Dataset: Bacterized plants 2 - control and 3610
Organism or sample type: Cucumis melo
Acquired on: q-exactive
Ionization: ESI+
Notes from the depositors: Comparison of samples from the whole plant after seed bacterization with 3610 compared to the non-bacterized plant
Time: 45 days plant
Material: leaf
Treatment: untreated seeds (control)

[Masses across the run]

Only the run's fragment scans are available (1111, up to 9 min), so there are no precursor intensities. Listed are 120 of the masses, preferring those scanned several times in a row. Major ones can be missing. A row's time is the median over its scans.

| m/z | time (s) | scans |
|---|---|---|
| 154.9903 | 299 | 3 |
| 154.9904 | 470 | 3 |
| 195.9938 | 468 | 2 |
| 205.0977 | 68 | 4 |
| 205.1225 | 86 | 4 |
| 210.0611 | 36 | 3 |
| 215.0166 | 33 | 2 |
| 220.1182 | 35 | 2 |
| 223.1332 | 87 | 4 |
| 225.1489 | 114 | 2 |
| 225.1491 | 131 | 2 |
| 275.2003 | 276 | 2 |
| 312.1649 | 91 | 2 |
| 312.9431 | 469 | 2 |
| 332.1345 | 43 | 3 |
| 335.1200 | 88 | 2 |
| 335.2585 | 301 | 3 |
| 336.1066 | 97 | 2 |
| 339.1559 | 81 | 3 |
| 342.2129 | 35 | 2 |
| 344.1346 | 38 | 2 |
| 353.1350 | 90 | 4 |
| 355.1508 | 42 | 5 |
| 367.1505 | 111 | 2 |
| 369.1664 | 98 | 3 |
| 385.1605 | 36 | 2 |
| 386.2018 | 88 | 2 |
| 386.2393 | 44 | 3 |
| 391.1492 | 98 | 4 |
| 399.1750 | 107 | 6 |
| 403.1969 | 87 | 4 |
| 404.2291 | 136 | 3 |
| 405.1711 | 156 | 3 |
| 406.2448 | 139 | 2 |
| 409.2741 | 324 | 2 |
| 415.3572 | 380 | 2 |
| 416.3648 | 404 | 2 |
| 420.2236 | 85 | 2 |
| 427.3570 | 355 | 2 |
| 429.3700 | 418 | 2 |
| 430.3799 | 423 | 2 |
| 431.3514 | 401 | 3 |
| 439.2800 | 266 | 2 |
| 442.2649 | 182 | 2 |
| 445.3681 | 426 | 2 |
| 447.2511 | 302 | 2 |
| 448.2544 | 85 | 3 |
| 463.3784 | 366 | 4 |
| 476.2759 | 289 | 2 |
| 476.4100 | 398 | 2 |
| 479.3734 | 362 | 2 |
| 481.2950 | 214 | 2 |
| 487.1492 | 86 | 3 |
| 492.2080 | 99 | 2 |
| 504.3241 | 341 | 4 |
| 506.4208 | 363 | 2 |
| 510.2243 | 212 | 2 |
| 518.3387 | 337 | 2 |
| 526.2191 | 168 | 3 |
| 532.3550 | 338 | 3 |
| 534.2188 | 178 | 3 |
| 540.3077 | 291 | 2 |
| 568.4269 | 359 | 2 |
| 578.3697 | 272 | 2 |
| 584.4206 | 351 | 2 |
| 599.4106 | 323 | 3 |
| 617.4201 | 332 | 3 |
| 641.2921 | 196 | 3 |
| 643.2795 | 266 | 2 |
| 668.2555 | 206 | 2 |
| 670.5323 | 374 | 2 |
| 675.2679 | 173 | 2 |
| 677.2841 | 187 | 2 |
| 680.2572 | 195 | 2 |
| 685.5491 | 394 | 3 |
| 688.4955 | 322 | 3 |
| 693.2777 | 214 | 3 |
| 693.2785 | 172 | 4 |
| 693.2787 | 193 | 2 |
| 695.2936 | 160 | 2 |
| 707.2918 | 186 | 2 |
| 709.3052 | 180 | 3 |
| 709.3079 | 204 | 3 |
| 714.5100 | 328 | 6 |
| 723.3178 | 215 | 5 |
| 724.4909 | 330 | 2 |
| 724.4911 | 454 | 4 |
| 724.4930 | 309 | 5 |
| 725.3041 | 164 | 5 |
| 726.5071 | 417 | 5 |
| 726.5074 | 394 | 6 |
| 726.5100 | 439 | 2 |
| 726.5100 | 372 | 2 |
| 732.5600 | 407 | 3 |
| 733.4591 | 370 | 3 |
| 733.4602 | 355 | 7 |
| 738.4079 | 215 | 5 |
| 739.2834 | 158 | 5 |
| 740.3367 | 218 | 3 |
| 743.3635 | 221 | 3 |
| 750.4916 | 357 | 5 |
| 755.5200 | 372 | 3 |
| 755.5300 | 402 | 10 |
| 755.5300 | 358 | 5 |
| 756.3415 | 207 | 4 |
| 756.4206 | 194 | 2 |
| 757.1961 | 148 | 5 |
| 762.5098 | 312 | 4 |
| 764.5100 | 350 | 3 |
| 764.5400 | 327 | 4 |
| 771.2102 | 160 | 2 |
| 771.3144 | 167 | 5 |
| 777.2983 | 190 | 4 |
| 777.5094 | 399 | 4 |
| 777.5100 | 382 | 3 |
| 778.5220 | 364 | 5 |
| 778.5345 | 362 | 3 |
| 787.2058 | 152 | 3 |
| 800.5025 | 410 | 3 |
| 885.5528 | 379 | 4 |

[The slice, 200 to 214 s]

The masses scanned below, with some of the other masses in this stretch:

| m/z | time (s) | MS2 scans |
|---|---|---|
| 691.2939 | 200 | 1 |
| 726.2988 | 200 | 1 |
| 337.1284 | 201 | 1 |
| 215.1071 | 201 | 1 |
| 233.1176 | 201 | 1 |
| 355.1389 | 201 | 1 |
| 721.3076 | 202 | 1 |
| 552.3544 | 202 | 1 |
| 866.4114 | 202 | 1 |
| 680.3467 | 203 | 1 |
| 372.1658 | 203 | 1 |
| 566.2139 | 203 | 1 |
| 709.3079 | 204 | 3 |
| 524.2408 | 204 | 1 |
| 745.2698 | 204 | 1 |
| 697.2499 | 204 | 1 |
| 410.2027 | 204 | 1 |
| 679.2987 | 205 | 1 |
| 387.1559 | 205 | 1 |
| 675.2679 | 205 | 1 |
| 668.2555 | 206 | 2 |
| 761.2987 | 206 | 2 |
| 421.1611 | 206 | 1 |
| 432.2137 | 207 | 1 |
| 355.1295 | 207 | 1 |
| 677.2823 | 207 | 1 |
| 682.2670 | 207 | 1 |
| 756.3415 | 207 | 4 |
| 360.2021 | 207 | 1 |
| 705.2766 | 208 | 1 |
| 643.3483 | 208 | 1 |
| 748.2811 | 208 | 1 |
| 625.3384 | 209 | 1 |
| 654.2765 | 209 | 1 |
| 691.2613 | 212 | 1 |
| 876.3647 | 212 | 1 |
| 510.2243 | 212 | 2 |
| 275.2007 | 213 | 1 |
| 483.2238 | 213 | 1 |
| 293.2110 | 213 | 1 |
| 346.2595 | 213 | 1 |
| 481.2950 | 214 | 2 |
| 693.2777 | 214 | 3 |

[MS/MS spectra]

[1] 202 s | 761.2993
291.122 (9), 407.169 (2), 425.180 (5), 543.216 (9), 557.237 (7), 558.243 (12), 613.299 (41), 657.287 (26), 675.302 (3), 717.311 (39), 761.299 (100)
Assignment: Likely formula C36H50O16 ([M+Na]+, ion C36H50NaO16+). Estimated probability 0.88.
Peak formulas, by exact mass:
761.299 = C36H50NaO16+ precursor
717.311 = C35H50NaO14+ (CO2 lost)
657.287 = C33H46NaO12+
558.243 = C28H39NaO10+•
291.122 = C14H20NaO5+

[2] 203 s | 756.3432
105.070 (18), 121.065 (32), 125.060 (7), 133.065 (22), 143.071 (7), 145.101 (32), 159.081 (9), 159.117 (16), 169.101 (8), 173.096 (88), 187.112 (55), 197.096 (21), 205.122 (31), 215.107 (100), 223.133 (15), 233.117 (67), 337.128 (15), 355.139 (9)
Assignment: Comes out with scan 1, and the two masses fit one molecule, C36H50O16, as [M+Na]+ there and [M+NH4]+ here. That would make the ion C36H54NO16+.
Peak formulas, by exact mass:
355.139 = C17H23O8+
337.128 = C17H21O7+
233.117 = C14H17O3+
223.133 = C13H19O3+
215.107 = C14H15O2+
205.122 = C13H17O2+
197.096 = C14H13O+
187.112 = C13H15O+
173.096 = C12H13O+
169.101 = C13H13+
159.117 = C12H15+
159.081 = C11H11O+
145.101 = C11H13+
143.071 = C7H11O3+
133.065 = C9H9O+
125.060 = C7H9O2+
121.065 = C8H9O+
105.070 = C8H9+

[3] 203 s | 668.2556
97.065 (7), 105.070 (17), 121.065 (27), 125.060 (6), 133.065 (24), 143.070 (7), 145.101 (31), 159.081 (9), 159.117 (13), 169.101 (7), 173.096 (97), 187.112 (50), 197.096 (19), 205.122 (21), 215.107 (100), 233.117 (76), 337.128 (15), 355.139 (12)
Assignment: Likely formula C31H38O15 ([M+NH4]+, ion C31H42NO15+). Estimated probability 0.72.
Peak formulas, by exact mass:
355.139 = C17H23O8+
337.128 = C17H21O7+
233.117 = C14H17O3+
215.107 = C14H15O2+
205.122 = C13H17O2+
197.096 = C14H13O+
187.112 = C13H15O+
173.096 = C12H13O+
169.101 = C13H13+
159.117 = C12H15+
159.081 = C11H11O+
145.101 = C11H13+
143.070 = C7H11O3+
133.065 = C9H9O+
125.060 = C7H9O2+
121.065 = C8H9O+
105.070 = C8H9+
97.065 = C6H9O+

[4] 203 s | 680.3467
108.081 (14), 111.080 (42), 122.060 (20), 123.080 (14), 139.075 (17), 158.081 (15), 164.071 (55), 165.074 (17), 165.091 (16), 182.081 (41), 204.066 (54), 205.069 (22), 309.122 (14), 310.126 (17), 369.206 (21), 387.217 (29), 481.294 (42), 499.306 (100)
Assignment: Small ions: 158.081 C7H12NO3+, 123.080 C8H11O+, 122.060 C7H8NO+, 111.080 C7H11O+, 108.081 C7H10N+. Ranked ion formulas (unconfirmed): C35H54NO10S+ 0.10.

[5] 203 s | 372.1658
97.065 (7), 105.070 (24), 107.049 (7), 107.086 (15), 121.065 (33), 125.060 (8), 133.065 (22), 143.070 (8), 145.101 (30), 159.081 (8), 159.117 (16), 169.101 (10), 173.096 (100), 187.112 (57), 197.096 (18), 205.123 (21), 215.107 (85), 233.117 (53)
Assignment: Likely formula C17H22O8 ([M+NH4]+, ion C17H26NO8+). Estimated probability 0.97.
Peak formulas, by exact mass:
233.117 = C14H17O3+
215.107 = C14H15O2+
205.123 = C13H17O2+
197.096 = C14H13O+
187.112 = C13H15O+
173.096 = C12H13O+
169.101 = C13H13+
159.117 = C12H15+
159.081 = C11H11O+
145.101 = C11H13+
143.070 = C7H11O3+
133.065 = C9H9O+
125.060 = C7H9O2+
121.065 = C8H9O+
107.086 = C8H11+
107.049 = C7H7O+
105.070 = C8H9+
97.065 = C6H9O+

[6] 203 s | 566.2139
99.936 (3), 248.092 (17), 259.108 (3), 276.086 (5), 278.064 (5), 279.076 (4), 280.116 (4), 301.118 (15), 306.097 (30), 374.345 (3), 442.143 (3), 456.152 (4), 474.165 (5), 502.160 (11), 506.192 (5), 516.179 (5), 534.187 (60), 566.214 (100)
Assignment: Losses from the precursor: CH4O to 534.187. Ranked ion formulas (unconfirmed): C29H32N3O9+ 0.14.

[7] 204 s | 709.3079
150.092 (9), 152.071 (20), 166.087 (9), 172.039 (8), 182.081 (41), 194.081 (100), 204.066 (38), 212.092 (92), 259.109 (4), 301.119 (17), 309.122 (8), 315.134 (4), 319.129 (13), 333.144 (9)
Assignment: Small ions: 152.071 C8H10NO2+, 150.092 C9H12NO+.

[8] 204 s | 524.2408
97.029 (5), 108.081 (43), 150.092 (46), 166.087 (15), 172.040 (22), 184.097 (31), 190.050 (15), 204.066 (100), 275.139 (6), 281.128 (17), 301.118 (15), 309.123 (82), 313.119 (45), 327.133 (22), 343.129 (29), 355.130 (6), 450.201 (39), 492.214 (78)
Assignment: Losses from the precursor: CH4O to 492.214. Small ions: 150.092 C9H12NO+, 108.081 C7H10N+.

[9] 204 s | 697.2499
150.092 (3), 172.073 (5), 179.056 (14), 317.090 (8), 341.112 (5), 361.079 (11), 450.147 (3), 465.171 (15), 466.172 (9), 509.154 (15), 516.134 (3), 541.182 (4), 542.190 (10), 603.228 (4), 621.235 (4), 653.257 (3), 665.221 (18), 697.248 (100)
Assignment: Likely formula C35H38N4O10 ([M+Na]+, ion C35H38N4NaO10+). Estimated probability 0.96. Likely class: Tetrapyrroles and derivatives.
Peak formulas, by exact mass:
697.248 = C35H38N4NaO10+ precursor
665.221 = C34H34N4NaO9+ (CH4O lost)
653.257 = C34H38N4NaO8+ (CO2 lost)
341.112 = C16H18N2NaO5+
317.090 = C17H14N2NaO3+
172.073 = C9H11NNaO+
150.092 = C9H12NO+

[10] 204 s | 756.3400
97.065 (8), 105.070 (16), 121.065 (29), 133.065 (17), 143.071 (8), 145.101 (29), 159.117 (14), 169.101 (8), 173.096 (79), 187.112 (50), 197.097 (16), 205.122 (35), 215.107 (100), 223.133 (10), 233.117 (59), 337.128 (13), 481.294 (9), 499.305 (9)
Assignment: Comes out with scan 1, and the two masses fit one molecule, C36H50O16, as [M+Na]+ there and [M+NH4]+ here. The ion is then C36H54NO16+.
Peak formulas, by exact mass:
499.305 = C30H43O6+
481.294 = C30H41O5+
337.128 = C17H21O7+
233.117 = C14H17O3+
223.133 = C13H19O3+
215.107 = C14H15O2+
205.122 = C13H17O2+
197.097 = C14H13O+
187.112 = C13H15O+
173.096 = C12H13O+
169.101 = C13H13+
159.117 = C12H15+
145.101 = C11H13+
143.071 = C7H11O3+
133.065 = C9H9O+
121.065 = C8H9O+
105.070 = C8H9+
97.065 = C6H9O+

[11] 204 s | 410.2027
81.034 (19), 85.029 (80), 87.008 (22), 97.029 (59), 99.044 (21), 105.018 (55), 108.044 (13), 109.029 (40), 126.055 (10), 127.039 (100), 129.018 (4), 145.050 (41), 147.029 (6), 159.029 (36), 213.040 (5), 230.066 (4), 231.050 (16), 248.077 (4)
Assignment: Likely formula C17H28O10 ([M+NH4]+, ion C17H32NO10+). Estimated probability 0.91.
Ranked candidates for C17H28O10 [M+NH4]+:
CCCCCCCC(=O)OC1OC(COC(=O)CC(=O)O)C(O)C(O)C1O (in silico) (0.19)
something else (0.81)
Peak formulas, by exact mass:
248.077 = C9H14NO7+
213.040 = C9H9O6+
159.029 = C6H7O5+
147.029 = C5H7O5+
145.050 = C6H9O4+
129.018 = C5H5O4+
127.039 = C6H7O3+
109.029 = C6H5O2+
105.018 = C3H5O4+
99.044 = C5H7O2+
97.029 = C5H5O2+
87.008 = C3H3O3+
85.029 = C4H5O2+
81.034 = C5H5O+

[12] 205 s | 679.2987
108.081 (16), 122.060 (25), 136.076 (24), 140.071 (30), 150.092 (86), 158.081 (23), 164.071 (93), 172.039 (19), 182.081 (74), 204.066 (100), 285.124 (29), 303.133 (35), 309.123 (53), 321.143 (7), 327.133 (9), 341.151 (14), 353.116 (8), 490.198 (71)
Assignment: Likely formula C35H42N4O10 ([M+H]+, ion C35H43N4O10+). Estimated probability 0.94. Likely class: Tetrapyrroles and derivatives.
Peak formulas, by exact mass:
490.198 = C27H28N3O6+
341.151 = C19H21N2O4+
327.133 = C18H19N2O4+
321.143 = C16H21N2O5+
309.123 = C18H17N2O3+
303.133 = C16H19N2O4+
285.124 = C16H17N2O3+
204.066 = C11H10NO3+
182.081 = C9H12NO3+
172.039 = C10H6NO2+
164.071 = C9H10NO2+
158.081 = C7H12NO3+
150.092 = C9H12NO+
140.071 = C7H10NO2+
136.076 = C8H10NO+
122.060 = C7H8NO+
108.081 = C7H10N+

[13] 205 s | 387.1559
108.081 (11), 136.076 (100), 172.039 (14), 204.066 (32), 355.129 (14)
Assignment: Best ion formula, uncertain: C20H23N2O6+. This ion alone may not settle the call. Estimated probability 0.82.
Peak formulas, by exact mass:
355.129 = C19H19N2O5+ (CH4O lost)
204.066 = C11H10NO3+
172.039 = C10H6NO2+
136.076 = C8H10NO+
108.081 = C7H10N+

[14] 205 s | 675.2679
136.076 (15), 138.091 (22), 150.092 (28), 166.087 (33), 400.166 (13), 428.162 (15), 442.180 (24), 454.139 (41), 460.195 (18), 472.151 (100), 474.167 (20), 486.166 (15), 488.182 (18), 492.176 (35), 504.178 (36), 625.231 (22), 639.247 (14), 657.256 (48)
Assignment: Elutes with scan 9, and the two masses fit one molecule, C35H38N4O10, as [M+Na]+ there and [M+H]+ here. That would make the ion C35H39N4O10+.
Peak formulas, by exact mass:
657.256 = C35H37N4O9+ (H2O lost)
639.247 = C35H35N4O8+ (2 H2O lost)
625.231 = C34H33N4O8+
504.178 = C27H26N3O7+
492.176 = C26H26N3O7+
488.182 = C27H26N3O6+
486.166 = C27H24N3O6+
474.167 = C26H24N3O6+
472.151 = C26H22N3O6+
460.195 = C19H30N3O10+
454.139 = C26H20N3O5+
400.166 = C24H22N3O3+
166.087 = C9H12NO2+
150.092 = C9H12NO+
138.091 = C8H12NO+
136.076 = C8H10NO+

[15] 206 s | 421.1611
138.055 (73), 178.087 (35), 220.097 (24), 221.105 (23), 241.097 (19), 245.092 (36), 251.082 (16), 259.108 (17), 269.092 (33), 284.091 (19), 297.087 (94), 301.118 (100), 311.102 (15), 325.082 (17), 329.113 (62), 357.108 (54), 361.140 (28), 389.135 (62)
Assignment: Likely metal adduct ion. Estimated probability 0.59.

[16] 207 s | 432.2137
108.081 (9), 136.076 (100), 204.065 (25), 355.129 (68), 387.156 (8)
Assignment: Ranked ion formulas (unconfirmed): C22H30N3O6+ 0.71. The first would be C22H29N3O6 as [M+H]+. If C22H30N3O6+: peaks explained: 387.156 C20H23N2O6+, 355.129 C19H19N2O5+, 204.065 C11H10NO3+, 136.076 C8H10NO+, 108.081 C7H10N+.

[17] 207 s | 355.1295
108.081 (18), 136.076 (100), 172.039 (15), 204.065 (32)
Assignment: Best ion formula, uncertain: C19H19N2O5+. May be an in-source fragment. Estimated probability 0.84.
Peak formulas, by exact mass:
204.065 = C11H10NO3+
172.039 = C10H6NO2+
136.076 = C8H10NO+
108.081 = C7H10N+

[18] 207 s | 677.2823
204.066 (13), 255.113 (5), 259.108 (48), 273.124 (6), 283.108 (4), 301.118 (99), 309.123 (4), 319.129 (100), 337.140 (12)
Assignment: Best ion formula, uncertain: C35H41N4O10+. A better scan would help confirm this. Estimated probability 0.85.
Peak formulas, by exact mass:
337.140 = C16H21N2O6+
319.129 = C16H19N2O5+
309.123 = C18H17N2O3+
301.118 = C16H17N2O4+
283.108 = C16H15N2O3+
273.124 = C15H17N2O3+
259.108 = C14H15N2O3+
255.113 = C15H15N2O2+
204.066 = C11H10NO3+

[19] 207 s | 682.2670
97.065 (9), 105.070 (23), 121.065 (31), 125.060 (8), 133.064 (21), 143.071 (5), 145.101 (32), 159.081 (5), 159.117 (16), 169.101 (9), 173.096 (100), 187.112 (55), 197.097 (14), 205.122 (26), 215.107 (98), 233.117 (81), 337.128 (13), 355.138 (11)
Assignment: Small ions: 169.101 C13H13+, 159.117 C12H15+, 145.101 C11H13+, 143.071 C7H11O3+, 125.060 C7H9O2+, 121.065 C8H9O+, 105.070 C8H9+, 97.065 C6H9O+. Ranked ion formulas (unconfirmed): C27H44N3O17+ 0.30; C39H40NO10+ 0.12.

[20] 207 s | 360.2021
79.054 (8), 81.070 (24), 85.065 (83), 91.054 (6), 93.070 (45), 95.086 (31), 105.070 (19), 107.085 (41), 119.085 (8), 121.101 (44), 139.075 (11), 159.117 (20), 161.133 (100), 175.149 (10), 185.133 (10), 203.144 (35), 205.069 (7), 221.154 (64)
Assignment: Likely formula C17H26O7 ([M+NH4]+, ion C17H30NO7+). This ion alone may not settle the call. Estimated probability 0.81.
Peak formulas, by exact mass:
221.154 = C14H21O2+
203.144 = C14H19O+
185.133 = C14H17+
175.149 = C13H19+
161.133 = C12H17+
159.117 = C12H15+
139.075 = C8H11O2+
121.101 = C9H13+
119.085 = C9H11+
107.085 = C8H11+
105.070 = C8H9+
95.086 = C7H11+
93.070 = C7H9+
91.054 = C7H7+
85.065 = C5H9O+
81.070 = C6H9+
79.054 = C6H7+

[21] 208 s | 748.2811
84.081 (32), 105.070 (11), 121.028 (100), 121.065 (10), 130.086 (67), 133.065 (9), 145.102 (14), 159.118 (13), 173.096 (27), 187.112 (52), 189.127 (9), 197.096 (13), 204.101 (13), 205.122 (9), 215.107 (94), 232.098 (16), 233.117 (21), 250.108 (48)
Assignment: Ranked ion formulas (unconfirmed): C36H46NO16+ 0.52. If C36H46NO16+: assigned product ions: 250.108 C13H16NO4+, 233.117 C14H17O3+, 232.098 C13H14NO3+, 215.107 C14H15O2+, 205.122 C13H17O2+, 204.101 C12H14NO2+, 197.096 C14H13O+, 189.127 C13H17O+, 187.112 C13H15O+, 173.096 C12H13O+, 159.118 C12H15+, 145.102 C11H13+, 133.065 C9H9O+, 121.065 C8H9O+, 121.028 C7H5O2+, 105.070 C8H9+.

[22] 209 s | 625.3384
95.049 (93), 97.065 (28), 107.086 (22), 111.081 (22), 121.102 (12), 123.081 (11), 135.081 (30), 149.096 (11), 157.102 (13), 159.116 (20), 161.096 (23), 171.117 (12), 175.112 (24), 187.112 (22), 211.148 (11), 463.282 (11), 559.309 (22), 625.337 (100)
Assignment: The ion is C36H49O9+. Estimated probability 0.91.
Peak formulas, by exact mass:
625.337 = C36H49O9+ precursor
211.148 = C16H19+
187.112 = C13H15O+
175.112 = C12H15O+
171.117 = C13H15+
161.096 = C11H13O+
159.116 = C12H15+
157.102 = C12H13+
149.096 = C10H13O+
135.081 = C9H11O+
123.081 = C8H11O+
121.102 = C9H13+
111.081 = C7H11O+
107.086 = C8H11+
97.065 = C6H9O+
95.049 = C6H7O+

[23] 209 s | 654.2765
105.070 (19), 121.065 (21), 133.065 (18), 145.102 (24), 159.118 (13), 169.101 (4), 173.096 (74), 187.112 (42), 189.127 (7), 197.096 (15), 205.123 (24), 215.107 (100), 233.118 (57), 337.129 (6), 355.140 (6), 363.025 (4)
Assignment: Best ion formula, uncertain: C31H44NO14+. Estimated probability 0.81.
Peak formulas, by exact mass:
355.140 = C17H23O8+
337.129 = C17H21O7+
233.118 = C14H17O3+
215.107 = C14H15O2+
205.123 = C13H17O2+
197.096 = C14H13O+
189.127 = C13H17O+
187.112 = C13H15O+
173.096 = C12H13O+
169.101 = C13H13+
159.118 = C12H15+
145.102 = C11H13+
133.065 = C9H9O+
121.065 = C8H9O+
105.070 = C8H9+

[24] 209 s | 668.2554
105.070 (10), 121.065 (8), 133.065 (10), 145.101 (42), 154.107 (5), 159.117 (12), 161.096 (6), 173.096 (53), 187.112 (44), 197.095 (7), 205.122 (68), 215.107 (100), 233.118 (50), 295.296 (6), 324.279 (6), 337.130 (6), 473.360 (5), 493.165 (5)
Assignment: Likely formula C31H38O15 ([M+NH4]+, ion C31H42NO15+). Estimated probability 0.70.
Peak formulas, by exact mass:
233.118 = C14H17O3+
215.107 = C14H15O2+
205.122 = C13H17O2+
197.095 = C14H13O+
187.112 = C13H15O+
173.096 = C12H13O+
161.096 = C11H13O+
159.117 = C12H15+
145.101 = C11H13+
133.065 = C9H9O+
121.065 = C8H9O+
105.070 = C8H9+

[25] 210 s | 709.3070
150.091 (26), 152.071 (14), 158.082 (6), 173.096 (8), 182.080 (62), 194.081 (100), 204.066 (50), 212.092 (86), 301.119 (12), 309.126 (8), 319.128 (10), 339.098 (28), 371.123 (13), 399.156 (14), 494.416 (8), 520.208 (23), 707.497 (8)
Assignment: Small ions: 152.071 C8H10NO2+, 150.091 C9H12NO+.

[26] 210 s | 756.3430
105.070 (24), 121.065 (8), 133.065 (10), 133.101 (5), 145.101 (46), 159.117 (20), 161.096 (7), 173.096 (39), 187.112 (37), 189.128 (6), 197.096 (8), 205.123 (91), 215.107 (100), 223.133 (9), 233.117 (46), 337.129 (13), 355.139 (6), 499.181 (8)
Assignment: Elutes with scan 1, and the two masses fit one molecule, C36H50O16, as [M+Na]+ there and [M+NH4]+ here. The ion is then C36H54NO16+.
Peak formulas, by exact mass:
499.181 = C23H31O12+
355.139 = C17H23O8+
337.129 = C17H21O7+
233.117 = C14H17O3+
223.133 = C13H19O3+
215.107 = C14H15O2+
205.123 = C13H17O2+
197.096 = C14H13O+
189.128 = C13H17O+
187.112 = C13H15O+
173.096 = C12H13O+
161.096 = C11H13O+
159.117 = C12H15+
145.101 = C11H13+
133.101 = C10H13+
133.065 = C9H9O+
121.065 = C8H9O+
105.070 = C8H9+

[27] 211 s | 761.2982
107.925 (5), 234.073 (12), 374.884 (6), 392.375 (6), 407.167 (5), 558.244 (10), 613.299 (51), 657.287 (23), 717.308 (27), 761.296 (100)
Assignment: Likely formula C36H50O16 ([M+Na]+, ion C36H50NaO16+). Estimated probability 0.85.
Peak formulas, by exact mass:
761.296 = C36H50NaO16+ precursor
717.308 = C35H50NaO14+ (CO2 lost)
657.287 = C33H46NaO12+
407.167 = C19H28NaO8+

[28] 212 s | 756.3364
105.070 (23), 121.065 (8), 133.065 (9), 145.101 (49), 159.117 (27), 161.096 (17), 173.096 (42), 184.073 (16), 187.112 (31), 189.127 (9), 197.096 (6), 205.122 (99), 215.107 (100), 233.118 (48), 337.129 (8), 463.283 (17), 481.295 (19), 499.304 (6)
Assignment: Elutes with scan 1, and together they fit one molecule, C36H50O16, as [M+Na]+ there and [M+NH4]+ here. From this scan alone: Small ions: 159.117 C12H15+, 145.101 C11H13+, 121.065 C8H9O+, 105.070 C8H9+. Ranked ion formulas (unconfirmed): C41H51NNaO11+ 0.18.

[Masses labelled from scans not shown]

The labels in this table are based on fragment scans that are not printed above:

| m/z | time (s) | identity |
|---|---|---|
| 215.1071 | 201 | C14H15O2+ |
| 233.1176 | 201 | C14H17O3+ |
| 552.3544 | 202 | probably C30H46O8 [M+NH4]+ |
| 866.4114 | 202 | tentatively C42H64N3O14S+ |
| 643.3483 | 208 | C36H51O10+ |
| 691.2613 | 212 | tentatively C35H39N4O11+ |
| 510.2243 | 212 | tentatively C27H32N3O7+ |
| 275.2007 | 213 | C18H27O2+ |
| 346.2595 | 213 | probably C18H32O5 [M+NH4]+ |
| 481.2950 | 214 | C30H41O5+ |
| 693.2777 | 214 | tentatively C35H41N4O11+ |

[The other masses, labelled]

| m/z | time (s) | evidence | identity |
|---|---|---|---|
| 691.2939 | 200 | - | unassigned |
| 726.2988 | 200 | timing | probably [2M+NH4]+ of the molecule that gives 372.1658 (C17H22O8) |
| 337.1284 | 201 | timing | probably [M+H-H2O]+ of the molecule that gives 372.1658 (C17H22O8) |
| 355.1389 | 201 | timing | probably [M+H]+ of the molecule that gives 372.1658 (C17H22O8) |
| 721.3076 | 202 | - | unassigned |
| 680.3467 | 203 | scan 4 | unassigned |
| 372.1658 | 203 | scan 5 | probably C17H22O8 [M+NH4]+ |
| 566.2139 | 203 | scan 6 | unassigned |
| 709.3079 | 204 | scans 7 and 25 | unassigned |
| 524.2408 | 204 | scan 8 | unassigned |
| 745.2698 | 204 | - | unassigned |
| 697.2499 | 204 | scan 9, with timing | probably [M+Na]+ of the molecule that gives 675.2679 (C35H38N4O10) |
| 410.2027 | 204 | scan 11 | probably C17H28O10 [M+NH4]+ |
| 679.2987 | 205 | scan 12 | probably C35H42N4O10 [M+H]+ |
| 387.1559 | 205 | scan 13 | tentatively C20H23N2O6+ |
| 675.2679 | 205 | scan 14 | probably C35H38N4O10 [M+H]+ |
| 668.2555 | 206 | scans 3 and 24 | probably C31H38O15 [M+NH4]+ |
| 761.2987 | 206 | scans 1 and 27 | probably C36H50O16 [M+Na]+ |
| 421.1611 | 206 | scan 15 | probably a metal adduct ion |
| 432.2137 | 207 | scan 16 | unassigned |
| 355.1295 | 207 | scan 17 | tentatively C19H19N2O5+ |
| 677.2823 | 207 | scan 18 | tentatively C35H41N4O10+ |
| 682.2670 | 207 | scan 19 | unassigned |
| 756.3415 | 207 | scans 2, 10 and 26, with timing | probably [M+NH4]+ of the molecule that gives 761.2987 (C36H50O16) |
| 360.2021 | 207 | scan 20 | probably C17H26O7 [M+NH4]+ |
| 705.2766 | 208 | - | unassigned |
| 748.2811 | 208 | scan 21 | unassigned |
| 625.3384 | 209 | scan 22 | C36H49O9+ |
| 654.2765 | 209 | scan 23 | tentatively C31H44NO14+ |
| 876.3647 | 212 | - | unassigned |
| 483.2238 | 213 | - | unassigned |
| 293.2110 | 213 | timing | probably [M+H-2H2O]+ of the molecule that gives 346.2595 (C18H32O5) |

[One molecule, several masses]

- At 203 s, 4 masses probably come from one molecule, C17H22O8: 372.1658 [M+NH4]+, 355.1389 [M+H]+, 337.1284 [M+H-H2O]+ and 726.2988 [2M+NH4]+.
- At 205 s, 2 masses probably come from one molecule, C35H38N4O10: 675.2679 [M+H]+ and 697.2499 [M+Na]+.
- At 206 s, 2 masses probably come from one molecule, C36H50O16: 761.2987 [M+Na]+ and 756.3415 [M+NH4]+.
- At 213 s, 2 masses probably come from one molecule, C18H32O5: 346.2595 [M+NH4]+ and 293.2110 [M+H-2H2O]+.